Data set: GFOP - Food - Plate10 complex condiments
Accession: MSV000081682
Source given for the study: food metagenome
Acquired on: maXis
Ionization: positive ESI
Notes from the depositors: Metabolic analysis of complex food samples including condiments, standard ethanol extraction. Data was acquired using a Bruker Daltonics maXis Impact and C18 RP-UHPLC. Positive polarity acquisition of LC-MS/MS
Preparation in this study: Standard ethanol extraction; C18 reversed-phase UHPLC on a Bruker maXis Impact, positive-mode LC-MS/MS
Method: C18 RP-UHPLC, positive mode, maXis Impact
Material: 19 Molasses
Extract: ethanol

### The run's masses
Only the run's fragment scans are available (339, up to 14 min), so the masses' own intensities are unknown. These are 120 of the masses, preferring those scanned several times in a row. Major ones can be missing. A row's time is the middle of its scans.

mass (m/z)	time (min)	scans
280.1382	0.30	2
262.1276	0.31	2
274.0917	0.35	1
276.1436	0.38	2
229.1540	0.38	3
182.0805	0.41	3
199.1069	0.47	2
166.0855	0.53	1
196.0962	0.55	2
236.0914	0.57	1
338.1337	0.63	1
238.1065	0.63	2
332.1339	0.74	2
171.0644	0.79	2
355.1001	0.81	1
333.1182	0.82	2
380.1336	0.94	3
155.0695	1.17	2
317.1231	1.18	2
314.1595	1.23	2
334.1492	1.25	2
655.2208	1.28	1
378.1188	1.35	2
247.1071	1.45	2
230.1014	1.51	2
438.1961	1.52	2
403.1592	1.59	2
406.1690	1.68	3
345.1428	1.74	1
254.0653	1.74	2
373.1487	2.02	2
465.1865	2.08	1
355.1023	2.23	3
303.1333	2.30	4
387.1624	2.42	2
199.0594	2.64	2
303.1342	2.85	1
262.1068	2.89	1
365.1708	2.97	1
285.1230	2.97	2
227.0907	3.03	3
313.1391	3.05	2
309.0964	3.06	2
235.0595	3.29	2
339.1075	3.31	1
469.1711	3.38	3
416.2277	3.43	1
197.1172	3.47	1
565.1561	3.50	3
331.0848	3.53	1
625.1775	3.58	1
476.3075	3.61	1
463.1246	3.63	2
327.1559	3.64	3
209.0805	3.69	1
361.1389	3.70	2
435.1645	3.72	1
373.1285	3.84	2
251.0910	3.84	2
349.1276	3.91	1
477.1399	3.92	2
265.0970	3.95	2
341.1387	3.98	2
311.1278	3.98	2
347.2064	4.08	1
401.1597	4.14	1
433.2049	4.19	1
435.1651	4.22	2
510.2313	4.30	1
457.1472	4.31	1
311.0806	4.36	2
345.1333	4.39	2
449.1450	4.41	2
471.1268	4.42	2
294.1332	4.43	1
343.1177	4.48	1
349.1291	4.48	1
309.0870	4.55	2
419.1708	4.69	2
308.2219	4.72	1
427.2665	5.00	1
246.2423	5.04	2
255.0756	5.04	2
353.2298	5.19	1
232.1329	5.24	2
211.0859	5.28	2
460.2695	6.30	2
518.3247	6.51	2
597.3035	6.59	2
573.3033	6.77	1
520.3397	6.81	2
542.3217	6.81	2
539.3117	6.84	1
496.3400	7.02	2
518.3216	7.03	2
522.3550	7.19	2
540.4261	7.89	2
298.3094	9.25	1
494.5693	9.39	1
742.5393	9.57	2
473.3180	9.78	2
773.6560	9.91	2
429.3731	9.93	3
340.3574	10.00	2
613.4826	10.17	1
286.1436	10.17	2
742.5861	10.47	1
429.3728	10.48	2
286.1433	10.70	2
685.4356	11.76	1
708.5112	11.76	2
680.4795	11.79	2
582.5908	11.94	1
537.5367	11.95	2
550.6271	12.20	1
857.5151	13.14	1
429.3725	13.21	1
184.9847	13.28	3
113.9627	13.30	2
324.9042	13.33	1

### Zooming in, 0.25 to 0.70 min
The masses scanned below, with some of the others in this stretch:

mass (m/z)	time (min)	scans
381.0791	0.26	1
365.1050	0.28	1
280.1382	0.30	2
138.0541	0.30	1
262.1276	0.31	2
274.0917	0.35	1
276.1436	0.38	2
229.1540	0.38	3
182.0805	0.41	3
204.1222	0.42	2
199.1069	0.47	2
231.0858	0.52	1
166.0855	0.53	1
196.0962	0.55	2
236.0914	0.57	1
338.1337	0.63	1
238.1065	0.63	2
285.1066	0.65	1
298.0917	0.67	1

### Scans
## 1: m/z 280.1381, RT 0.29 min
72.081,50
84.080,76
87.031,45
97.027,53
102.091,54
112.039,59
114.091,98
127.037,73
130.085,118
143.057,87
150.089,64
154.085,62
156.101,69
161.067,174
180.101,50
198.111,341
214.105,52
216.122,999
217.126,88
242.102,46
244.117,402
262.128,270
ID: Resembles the [M+H]+ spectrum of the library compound (CC(C)(C)C(N)C(=O)OCC(=O)C(O)C(O)C(O)CO, m/z 294.1547); the precursor differs by -CH2. That gives C11H21NO7 ([M+H]+). The link is tentative.
Fragment ions:
- 262.128 C11H20NO6+ loss of H2O
- 244.117 C11H18NO5+ loss of 2 H2O
- 216.122 C10H18NO4+ loss of CH2O2 + H2O
- 198.111 C10H16NO3+
- 156.101 C8H14NO2+
- 154.085 C8H12NO2+
- 150.089 C9H12NO+
- 130.085 C6H12NO2+
- 114.091 C6H12NO+
- 102.091 C5H12NO+
- 97.027 C5H5O2+
- 84.080 C5H10N+
- 72.081 C4H10N+

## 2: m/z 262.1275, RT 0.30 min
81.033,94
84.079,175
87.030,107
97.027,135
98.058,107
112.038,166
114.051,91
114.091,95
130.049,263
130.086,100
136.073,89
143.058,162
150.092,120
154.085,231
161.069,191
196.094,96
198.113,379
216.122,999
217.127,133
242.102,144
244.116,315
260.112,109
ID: Comes out with scan 1, and together they fit one molecule, C11H21NO7, as [M+H]+ there and [M+H-H2O]+ here. So this ion is probably C11H20NO6+.
Fragment ions:
- 244.116 C11H18NO5+ loss of H2O
- 216.122 C10H18NO4+ loss of CH2O2
- 154.085 C8H12NO2+
- 130.086 C6H12NO2+
- 130.049 C5H8NO3+
- 114.091 C6H12NO+
- 112.038 C5H6NO2+
- 97.027 C5H5O2+
- 84.079 C5H10N+
- 81.033 C5H5O+
Candidates for C11H21NO7 [M+H-H2O]+, with the chance of each:
- CC(C)C(NCC(=O)C(O)C(O)C(O)CO)C(=O)O 0.14
- N-(1-deoxy-fructopyranos-1-yl)-valine betaine, CC(C)C(NCC1(O)OCC(O)C(O)C1O)C(=O)O 0.08
- N-(1-Deoxy-1-fructosyl)valine, CC(C)C(NCC1(O)OC(CO)C(O)C1O)C(=O)O 0.07
- other 0.71

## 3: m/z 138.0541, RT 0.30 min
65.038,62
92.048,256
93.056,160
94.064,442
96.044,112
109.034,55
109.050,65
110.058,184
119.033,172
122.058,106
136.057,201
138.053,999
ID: Ion formula C7H8NO2+; adduct and structure open. (p = 1.00). Likely class: Pyridines and derivatives.
Fragment ions:
- 138.053 C7H8NO2+ precursor
- 110.058 C6H8NO+ loss of CO
- 96.044 C5H6NO+ loss of C2H2O
- 94.064 C6H8N+ loss of CO2
- 93.056 C6H7N+•
- 92.048 C6H6N+ loss of CH2O2
- 65.038 C5H5+ loss of C2H3NO2

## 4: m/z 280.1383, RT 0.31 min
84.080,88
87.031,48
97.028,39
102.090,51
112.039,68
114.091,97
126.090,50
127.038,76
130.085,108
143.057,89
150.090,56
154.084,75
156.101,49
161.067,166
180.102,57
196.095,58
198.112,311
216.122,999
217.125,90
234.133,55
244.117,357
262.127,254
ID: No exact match. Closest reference: a known compound, CC(C)(C)C(N)C(=O)OCC(=O)C(O)C(O)C(O)CO ([M+H]+ 294.1547), shifted by -14.0157 (-CH2). So [M+H]+ of C11H21NO7. The link is tentative.
Fragment ions:
- 262.127 C11H20NO6+ loss of H2O
- 244.117 C11H18NO5+ loss of 2 H2O
- 234.133 C10H20NO5+ loss of CH2O2
- 216.122 C10H18NO4+ loss of CH2O2 + H2O
- 198.112 C10H16NO3+
- 196.095 C10H14NO3+
- 156.101 C8H14NO2+
- 154.084 C8H12NO2+
- 150.090 C9H12NO+
- 130.085 C6H12NO2+
- 114.091 C6H12NO+
- 102.090 C5H12NO+
- 97.028 C5H5O2+
- 84.080 C5H10N+

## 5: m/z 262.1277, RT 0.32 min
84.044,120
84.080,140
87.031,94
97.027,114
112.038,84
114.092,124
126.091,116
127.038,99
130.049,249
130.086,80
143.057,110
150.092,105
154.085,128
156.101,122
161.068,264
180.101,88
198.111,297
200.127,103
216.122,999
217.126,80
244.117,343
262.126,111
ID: Elutes with scan 1, and the two masses fit one molecule, C11H21NO7, as [M+H]+ there and [M+H-H2O]+ here. So this ion is probably C11H20NO6+.
Fragment ions:
- 262.126 C11H20NO6+ precursor
- 244.117 C11H18NO5+ loss of H2O
- 216.122 C10H18NO4+ loss of CH2O2
- 200.127 C10H18NO3+ loss of CH2O3
- 198.111 C10H16NO3+ loss of CH2O2 + H2O
- 180.101 C10H14NO2+
- 156.101 C8H14NO2+
- 154.085 C8H12NO2+
- 130.086 C6H12NO2+
- 130.049 C5H8NO3+
- 127.038 C6H7O3+
- 126.091 C7H12NO+
- 114.092 C6H12NO+
- 112.038 C5H6NO2+
- 97.027 C5H5O2+
- 84.080 C5H10N+
- 84.044 C4H6NO+

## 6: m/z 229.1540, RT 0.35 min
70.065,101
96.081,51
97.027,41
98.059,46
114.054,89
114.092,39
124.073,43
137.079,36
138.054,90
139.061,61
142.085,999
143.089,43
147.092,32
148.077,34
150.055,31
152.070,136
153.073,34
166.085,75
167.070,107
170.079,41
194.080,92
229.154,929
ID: Ion formula C11H21N2O3+; adduct and structure open. (p = 0.99).
Fragment ions:
- 229.154 C11H21N2O3+ precursor
- 170.079 C8H12NO3+ loss of C3H9N
- 166.085 C9H12NO2+
- 152.070 C8H10NO2+
- 142.085 C7H12NO2+ loss of C4H9NO
- 114.054 C5H8NO2+
- 98.059 C5H8NO+
- 97.027 C5H5O2+
- 96.081 C6H10N+
- 70.065 C4H8N+

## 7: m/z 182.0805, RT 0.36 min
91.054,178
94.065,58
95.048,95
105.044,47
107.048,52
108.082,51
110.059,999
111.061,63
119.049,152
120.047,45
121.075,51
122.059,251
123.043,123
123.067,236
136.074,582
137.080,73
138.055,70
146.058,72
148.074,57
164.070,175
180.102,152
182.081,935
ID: Ion formula C9H12NO3+; adduct and structure open. (p = 0.98).
Fragment ions:
- 182.081 C9H12NO3+ precursor
- 164.070 C9H10NO2+ loss of H2O
- 138.055 C7H8NO2+ loss of C2H4O
- 136.074 C8H10NO+ loss of CH2O2
- 123.067 C7H9NO+•
- 123.043 C7H7O2+ loss of C2H5NO
- 122.059 C7H8NO+ loss of C2H4O2
- 119.049 C8H7O+ loss of CH5NO2
- 110.059 C6H8NO+ loss of C3H4O2
- 107.048 C7H7O+ loss of C2H5NO2
- 95.048 C6H7O+ loss of C3H5NO2
- 94.065 C6H8N+ loss of C3H4O3
- 91.054 C7H7+ loss of C2H5NO3

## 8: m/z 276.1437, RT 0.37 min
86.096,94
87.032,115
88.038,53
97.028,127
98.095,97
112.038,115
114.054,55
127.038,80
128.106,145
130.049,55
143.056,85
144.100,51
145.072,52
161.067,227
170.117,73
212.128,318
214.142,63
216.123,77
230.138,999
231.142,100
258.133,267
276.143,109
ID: Ion formula C12H22NO6+; adduct and structure open. (p = 1.00). Likely class: Carboxylic acids and derivatives.
Fragment ions:
- 276.143 C12H22NO6+ precursor
- 258.133 C12H20NO5+ loss of H2O
- 230.138 C11H20NO4+ loss of CH2O2
- 216.123 C10H18NO4+ loss of C2H4O2
- 214.142 C11H20NO3+ loss of CH2O3
- 212.128 C11H18NO3+ loss of CH2O2 + H2O
- 170.117 C9H16NO2+
- 144.100 C7H14NO2+
- 130.049 C5H8NO3+
- 128.106 C7H14NO+
- 127.038 C6H7O3+
- 114.054 C5H8NO2+
- 112.038 C5H6NO2+
- 98.095 C6H12N+
- 97.028 C5H5O2+
- 86.096 C5H12N+

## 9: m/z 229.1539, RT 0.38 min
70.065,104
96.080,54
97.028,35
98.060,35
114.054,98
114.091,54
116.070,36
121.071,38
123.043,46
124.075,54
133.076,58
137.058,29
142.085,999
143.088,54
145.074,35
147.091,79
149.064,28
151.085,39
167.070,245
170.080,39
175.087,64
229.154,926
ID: Ion formula C11H21N2O3+; adduct and structure open. (p = 0.99).
Fragment ions:
- 229.154 C11H21N2O3+ precursor
- 147.091 C9H11N2+
- 142.085 C7H12NO2+ loss of C4H9NO
- 133.076 C8H9N2+
- 124.075 C7H10NO+
- 123.043 C7H7O2+
- 114.091 C6H12NO+
- 114.054 C5H8NO2+
- 96.080 C6H10N+
- 70.065 C4H8N+

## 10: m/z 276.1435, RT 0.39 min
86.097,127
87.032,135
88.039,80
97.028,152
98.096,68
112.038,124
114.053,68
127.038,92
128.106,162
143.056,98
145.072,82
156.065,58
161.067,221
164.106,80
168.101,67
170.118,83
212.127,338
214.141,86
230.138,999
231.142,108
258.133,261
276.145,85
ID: Ion formula C12H22NO6+; adduct and structure open. (p = 1.00).
Fragment ions:
- 276.145 C12H22NO6+ precursor
- 258.133 C12H20NO5+ loss of H2O
- 230.138 C11H20NO4+ loss of CH2O2
- 214.141 C11H20NO3+ loss of CH2O3
- 212.127 C11H18NO3+ loss of CH2O2 + H2O
- 170.118 C9H16NO2+
- 168.101 C9H14NO2+
- 164.106 C10H14NO+
- 156.065 C7H10NO3+
- 128.106 C7H14NO+
- 127.038 C6H7O3+
- 114.053 C5H8NO2+
- 112.038 C5H6NO2+
- 98.096 C6H12N+
- 97.028 C5H5O2+
- 88.039 C3H6NO2+
- 86.097 C5H12N+

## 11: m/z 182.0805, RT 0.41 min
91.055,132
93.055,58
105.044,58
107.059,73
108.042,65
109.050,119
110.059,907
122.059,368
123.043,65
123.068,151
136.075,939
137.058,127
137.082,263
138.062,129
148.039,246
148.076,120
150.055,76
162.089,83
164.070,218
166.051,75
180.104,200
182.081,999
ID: Likely formula C9H11NO3 ([M+H]+, ion C9H12NO3+). (p = 0.83).
Fragment ions:
- 182.081 C9H12NO3+ precursor
- 164.070 C9H10NO2+ loss of H2O
- 150.055 C8H8NO2+ loss of CH4O
- 148.039 C8H6NO2+
- 137.082 C8H11NO+•
- 137.058 C8H9O2+ loss of CH3NO
- 136.075 C8H10NO+ loss of CH2O2
- 123.068 C7H9NO+•
- 123.043 C7H7O2+ loss of C2H5NO
- 122.059 C7H8NO+ loss of C2H4O2
- 110.059 C6H8NO+ loss of C3H4O2
- 93.055 C3H9O3+ loss of C6H3N
- 91.055 C7H7+ loss of C2H5NO3
Candidates for C9H11NO3 [M+H]+, with the chance of each:
- 2-(3-amino-4-hydroxyphenyl)propanoic acid, CC(C(=O)O)c1ccc(O)c(N)c1 0.07
- 2-hydroxy-N-(4-hydroxyphenyl)propanamide, CC(O)C(=O)Nc1ccc(O)cc1 0.03
- other 0.90

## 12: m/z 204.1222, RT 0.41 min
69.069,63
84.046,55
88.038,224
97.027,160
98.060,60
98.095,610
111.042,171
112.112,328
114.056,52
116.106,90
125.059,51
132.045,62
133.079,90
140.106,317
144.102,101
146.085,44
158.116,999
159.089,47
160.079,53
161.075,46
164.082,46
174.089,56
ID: Ion formula C9H18NO4+; adduct and structure open. (p = 0.99). Likely class: Carboxylic acids and derivatives.
Fragment ions:
- 158.116 C8H16NO2+ loss of CH2O2
- 144.102 C7H14NO2+ loss of C2H4O2
- 140.106 C8H14NO+ loss of CH2O2 + H2O
- 125.059 C7H9O2+
- 116.106 C6H14NO+ loss of C3H4O3
- 112.112 C7H14N+ loss of C2H4O4
- 111.042 C6H7O2+
- 98.095 C6H12N+
- 98.060 C5H8NO+
- 97.027 C5H5O2+
- 88.038 C3H6NO2+
- 69.069 C5H9+

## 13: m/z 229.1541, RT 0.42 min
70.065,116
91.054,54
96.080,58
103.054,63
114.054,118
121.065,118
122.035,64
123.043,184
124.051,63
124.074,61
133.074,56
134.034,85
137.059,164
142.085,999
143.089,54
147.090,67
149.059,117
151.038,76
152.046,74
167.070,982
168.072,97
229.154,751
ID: Ion formula C11H21N2O3+; adduct and structure open. (p = 0.99).
Fragment ions:
- 229.154 C11H21N2O3+ precursor
- 147.090 C9H11N2+
- 142.085 C7H12NO2+ loss of C4H9NO
- 137.059 C8H9O2+
- 133.074 C8H9N2+
- 124.074 C7H10NO+
- 123.043 C7H7O2+
- 121.065 C8H9O+
- 114.054 C5H8NO2+
- 103.054 C8H7+
- 96.080 C6H10N+
- 91.054 C7H7+
- 70.065 C4H8N+

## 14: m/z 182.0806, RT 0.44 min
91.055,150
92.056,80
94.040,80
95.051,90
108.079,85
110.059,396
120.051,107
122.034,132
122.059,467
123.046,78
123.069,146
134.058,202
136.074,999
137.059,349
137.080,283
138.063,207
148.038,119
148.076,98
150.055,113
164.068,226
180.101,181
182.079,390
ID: Likely formula C9H11NO3 ([M+H]+, ion C9H12NO3+). (p = 0.82).
Fragment ions:
- 182.079 C9H12NO3+ precursor
- 150.055 C8H8NO2+ loss of CH4O
- 148.038 C8H6NO2+
- 137.059 C8H9O2+ loss of CH3NO
- 136.074 C8H10NO+ loss of CH2O2
- 134.058 C8H8NO+ loss of CH4O2
- 122.059 C7H8NO+ loss of C2H4O2
- 122.034 C7H6O2+•
- 110.059 C6H8NO+ loss of C3H4O2
- 108.079 C7H10N+ loss of C2H2O3

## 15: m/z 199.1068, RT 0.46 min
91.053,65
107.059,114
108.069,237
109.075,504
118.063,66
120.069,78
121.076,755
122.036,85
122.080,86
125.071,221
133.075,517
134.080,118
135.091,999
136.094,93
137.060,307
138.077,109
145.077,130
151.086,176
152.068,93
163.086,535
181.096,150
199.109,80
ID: Likely formula C9H14N2O3 ([M+H]+, ion C9H15N2O3+). (p = 0.97). Likely class: Diazines.
Fragment ions:
- 181.096 C9H13N2O2+ loss of H2O
- 163.086 C9H11N2O+ loss of 2 H2O
- 151.086 C8H11N2O+ loss of CH4O2
- 138.077 C7H10N2O+•
- 137.060 C8H9O2+ loss of CH6N2O
- 135.091 C8H11N2+ loss of CH2O2 + H2O
- 133.075 C8H9N2+
- 125.071 C6H9N2O+ loss of C3H6O2
- 121.076 C7H9N2+ loss of C2H6O3
- 109.075 C6H9N2+ loss of C3H6O3
- 108.069 C6H8N2+•
- 107.059 C6H7N2+ loss of C3H8O3
- 91.053 C7H7+
Candidates for C9H14N2O3 [M+H]+, with the chance of each:
- 2-Methyl-3-(2',3',4'-trihydroxybutyl)pyrazine, Cc1nccnc1CC(O)C(O)CO 0.36
- 4-(6-methylpyrazin-2-yl)butane-1,2,3-triol, Cc1cncc(CC(O)C(O)CO)n1 0.17
- other 0.47

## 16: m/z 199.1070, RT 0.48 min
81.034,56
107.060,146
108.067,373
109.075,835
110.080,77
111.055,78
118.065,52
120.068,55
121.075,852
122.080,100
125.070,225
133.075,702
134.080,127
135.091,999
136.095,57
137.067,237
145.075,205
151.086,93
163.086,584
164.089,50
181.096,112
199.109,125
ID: Likely formula C9H14N2O3 ([M+H]+, ion C9H15N2O3+). (p = 1.00). Likely class: Diazines.
Fragment ions:
- 181.096 C9H13N2O2+ loss of H2O
- 163.086 C9H11N2O+ loss of 2 H2O
- 151.086 C8H11N2O+ loss of CH4O2
- 145.075 C9H9N2+ loss of 3 H2O
- 135.091 C8H11N2+ loss of CH2O2 + H2O
- 133.075 C8H9N2+
- 125.070 C6H9N2O+ loss of C3H6O2
- 121.075 C7H9N2+ loss of C2H6O3
- 118.065 C8H8N+
- 111.055 C5H7N2O+ loss of C4H8O2
- 109.075 C6H9N2+ loss of C3H6O3
- 108.067 C6H8N2+•
- 107.060 C6H7N2+ loss of C3H8O3
- 81.034 C5H5O+
Candidates for C9H14N2O3 [M+H]+, with the chance of each:
- 2-Methyl-3-(2',3',4'-trihydroxybutyl)pyrazine, Cc1nccnc1CC(O)C(O)CO 0.36
- 4-(6-methylpyrazin-2-yl)butane-1,2,3-triol, Cc1cncc(CC(O)C(O)CO)n1 0.17
- other 0.47

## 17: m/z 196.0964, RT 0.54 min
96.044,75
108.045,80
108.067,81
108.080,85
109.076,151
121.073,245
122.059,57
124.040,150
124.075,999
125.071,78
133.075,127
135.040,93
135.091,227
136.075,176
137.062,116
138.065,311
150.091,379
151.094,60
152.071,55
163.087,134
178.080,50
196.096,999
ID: Best ion formula, uncertain: C10H14NO3+. (p = 0.88).
Fragment ions:
- 196.096 C10H14NO3+ precursor
- 152.071 C8H10NO2+ loss of C2H4O
- 150.091 C9H12NO+ loss of CH2O2
- 136.075 C8H10NO+ loss of C2H4O2
- 124.075 C7H10NO+ loss of C3H4O2
- 122.059 C7H8NO+ loss of C3H6O2
- 108.080 C7H10N+ loss of C3H4O3
- 108.045 C6H6NO+ loss of C4H8O2
- 96.044 C5H6NO+

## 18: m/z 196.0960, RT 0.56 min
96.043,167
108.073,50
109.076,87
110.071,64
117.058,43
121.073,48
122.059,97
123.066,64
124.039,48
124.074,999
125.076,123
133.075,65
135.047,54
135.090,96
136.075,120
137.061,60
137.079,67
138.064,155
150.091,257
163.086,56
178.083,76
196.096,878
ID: Best ion formula, uncertain: C10H14NO3+. (p = 0.88).
Fragment ions:
- 196.096 C10H14NO3+ precursor
- 150.091 C9H12NO+ loss of CH2O2
- 136.075 C8H10NO+ loss of C2H4O2
- 124.074 C7H10NO+ loss of C3H4O2
- 124.039 C6H6NO2+ loss of C4H8O
- 122.059 C7H8NO+ loss of C3H6O2
- 96.043 C5H6NO+

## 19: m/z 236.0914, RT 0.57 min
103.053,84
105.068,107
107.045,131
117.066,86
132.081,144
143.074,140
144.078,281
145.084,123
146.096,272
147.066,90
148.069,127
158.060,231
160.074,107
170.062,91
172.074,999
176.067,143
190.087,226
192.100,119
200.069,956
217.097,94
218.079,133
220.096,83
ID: Likely formula C12H13NO4 ([M+H]+, ion C12H14NO4+). (p = 0.91).
Fragment ions:
- 218.079 C12H12NO3+ loss of H2O
- 200.069 C12H10NO2+ loss of 2 H2O
- 192.100 C11H14NO2+ loss of CO2
- 172.074 C11H10NO+ loss of CH2O2 + H2O
- 160.074 C10H10NO+ loss of C2H4O3
- 158.060 C10H8NO+ loss of C2H6O3
- 146.096 C10H12N+ loss of C2H2O4
- 132.081 C9H10N+
- 103.053 C8H7+
Candidates for C12H13NO4 [M+H]+, with the chance of each:
- O=C1C=C2C3C4ON5C3CCC5C2(CC4O)O1 0.45
- O=C1C=C2C=CC(O)CC2(C2CCC=[N+]2[O-])O1 0.14
- other 0.41

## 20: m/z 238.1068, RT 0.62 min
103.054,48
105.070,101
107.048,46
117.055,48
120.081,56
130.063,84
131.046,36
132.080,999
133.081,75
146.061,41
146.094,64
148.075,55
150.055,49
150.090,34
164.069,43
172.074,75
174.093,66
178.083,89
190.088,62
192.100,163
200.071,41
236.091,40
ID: Likely formula C12H15NO4 ([M+H]+, ion C12H16NO4+). (p = 0.96). Likely class: Carboxylic acids and derivatives.
Fragment ions:
- 192.100 C11H14NO2+ loss of CH2O2
- 172.074 C11H10NO+
- 164.069 C9H10NO2+ loss of C3H6O2
- 150.055 C8H8NO2+ loss of C4H8O2
- 148.075 C9H10NO+ loss of C3H6O3
- 132.080 C9H10N+
- 130.063 C9H8N+
- 120.081 C8H10N+
- 117.055 C5H9O3+
- 107.048 C7H7O+
- 105.070 C8H9+
- 103.054 C8H7+
Candidates for C12H15NO4 [M+H]+, with the chance of each:
- 2-(2-carboxyethylamino)-3-phenylpropanoic acid, O=C(O)CCNC(Cc1ccccc1)C(=O)O (in silico) 0.14
- 2-(2-phenylethylamino)butanedioic acid, O=C(O)CC(NCCc1ccccc1)C(=O)O 0.04
- other 0.82

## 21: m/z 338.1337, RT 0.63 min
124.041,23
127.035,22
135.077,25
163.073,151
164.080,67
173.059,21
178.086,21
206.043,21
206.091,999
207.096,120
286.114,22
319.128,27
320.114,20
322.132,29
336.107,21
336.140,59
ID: Mass differences fit C5H8O4 to 206.091. Tentative formulas, best first: C15H20N3O6+ 0.36.

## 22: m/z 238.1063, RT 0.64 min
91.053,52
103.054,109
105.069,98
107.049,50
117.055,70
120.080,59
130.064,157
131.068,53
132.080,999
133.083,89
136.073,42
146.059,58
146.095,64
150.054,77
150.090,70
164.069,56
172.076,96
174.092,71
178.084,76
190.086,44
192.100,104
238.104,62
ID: Likely formula C12H15NO4 ([M+H]+, ion C12H16NO4+). (p = 0.97).
Fragment ions:
- 238.104 C12H16NO4+ precursor
- 192.100 C11H14NO2+ loss of CH2O2
- 190.086 C11H12NO2+ loss of CH4O2
- 172.076 C11H10NO+
- 164.069 C9H10NO2+ loss of C3H6O2
- 150.090 C9H12NO+ loss of C3H4O3
- 150.054 C8H8NO2+ loss of C4H8O2
- 146.095 C10H12N+ loss of C2H4O4
- 146.059 C9H8NO+ loss of C3H8O3
- 132.080 C9H10N+
- 130.064 C9H8N+
- 120.080 C8H10N+
- 117.055 C5H9O3+
- 107.049 C7H7O+
- 105.069 C8H9+
- 103.054 C8H7+
- 91.053 C7H7+
Candidates for C12H15NO4 [M+H]+, with the chance of each:
- 2-(2-carboxyethylamino)-3-phenylpropanoic acid, O=C(O)CCNC(Cc1ccccc1)C(=O)O (in silico) 0.14
- 2-(2-phenylethylamino)butanedioic acid, O=C(O)CC(NCCc1ccccc1)C(=O)O 0.04
- other 0.82

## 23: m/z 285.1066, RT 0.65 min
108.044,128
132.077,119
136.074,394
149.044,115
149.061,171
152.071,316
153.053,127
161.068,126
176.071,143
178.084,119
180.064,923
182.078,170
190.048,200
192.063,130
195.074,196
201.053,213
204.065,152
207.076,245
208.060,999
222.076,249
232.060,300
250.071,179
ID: By mass alone: 152.071 C8H10NO2+. Tentative formulas, best first: C12H17N2O6+ 0.19.

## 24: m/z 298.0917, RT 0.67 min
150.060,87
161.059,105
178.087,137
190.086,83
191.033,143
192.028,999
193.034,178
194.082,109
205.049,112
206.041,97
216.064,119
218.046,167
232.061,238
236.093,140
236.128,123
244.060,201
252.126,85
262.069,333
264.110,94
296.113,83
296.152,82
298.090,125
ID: Best ion formula, uncertain: C13H16NO7+. (p = 0.80).
Fragment ions:
- 298.090 C13H16NO7+ precursor
- 262.069 C13H12NO5+ loss of 2 H2O
- 244.060 C13H10NO4+ loss of 3 H2O
- 216.064 C12H10NO3+
- 205.049 C11H9O4+ loss of C2H7NO3
- 192.028 C9H6NO4+
- 191.033 C10H7O4+
- 190.086 C11H12NO2+
- 178.087 C10H12NO2+
- 161.059 C10H9O2+

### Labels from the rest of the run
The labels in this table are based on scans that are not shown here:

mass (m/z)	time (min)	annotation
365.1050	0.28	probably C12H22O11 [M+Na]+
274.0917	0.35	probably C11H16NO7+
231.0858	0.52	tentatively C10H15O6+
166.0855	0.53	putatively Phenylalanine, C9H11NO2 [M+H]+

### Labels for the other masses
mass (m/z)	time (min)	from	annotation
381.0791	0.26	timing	probably [M+K]+ of the molecule that gives 365.1050 (C12H22O11)
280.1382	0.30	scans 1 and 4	probably C11H21NO7 [M+H]+
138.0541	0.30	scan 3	C7H8NO2+
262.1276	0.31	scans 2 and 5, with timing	probably [M+H-H2O]+ of the molecule that gives 280.1382 (C11H21NO7)
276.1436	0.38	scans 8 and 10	C12H22NO6+
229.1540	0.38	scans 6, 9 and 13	C11H21N2O3+
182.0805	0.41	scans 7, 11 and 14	probably C9H11NO3 [M+H]+
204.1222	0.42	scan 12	C9H18NO4+
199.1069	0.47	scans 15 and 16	probably C9H14N2O3 [M+H]+
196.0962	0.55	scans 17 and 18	tentatively C10H14NO3+
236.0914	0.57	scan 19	probably C12H13NO4 [M+H]+
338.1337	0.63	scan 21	unknown
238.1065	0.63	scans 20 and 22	probably C12H15NO4 [M+H]+
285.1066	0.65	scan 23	unknown
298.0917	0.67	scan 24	tentatively C13H16NO7+

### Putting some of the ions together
- At 0.28 min, 2 masses probably come from one molecule, C12H22O11: 365.1050 [M+Na]+ and 381.0791 [M+K]+.
- At 0.30 min, 2 masses probably come from one molecule, C11H21NO7: 280.1382 [M+H]+ and 262.1276 [M+H-H2O]+.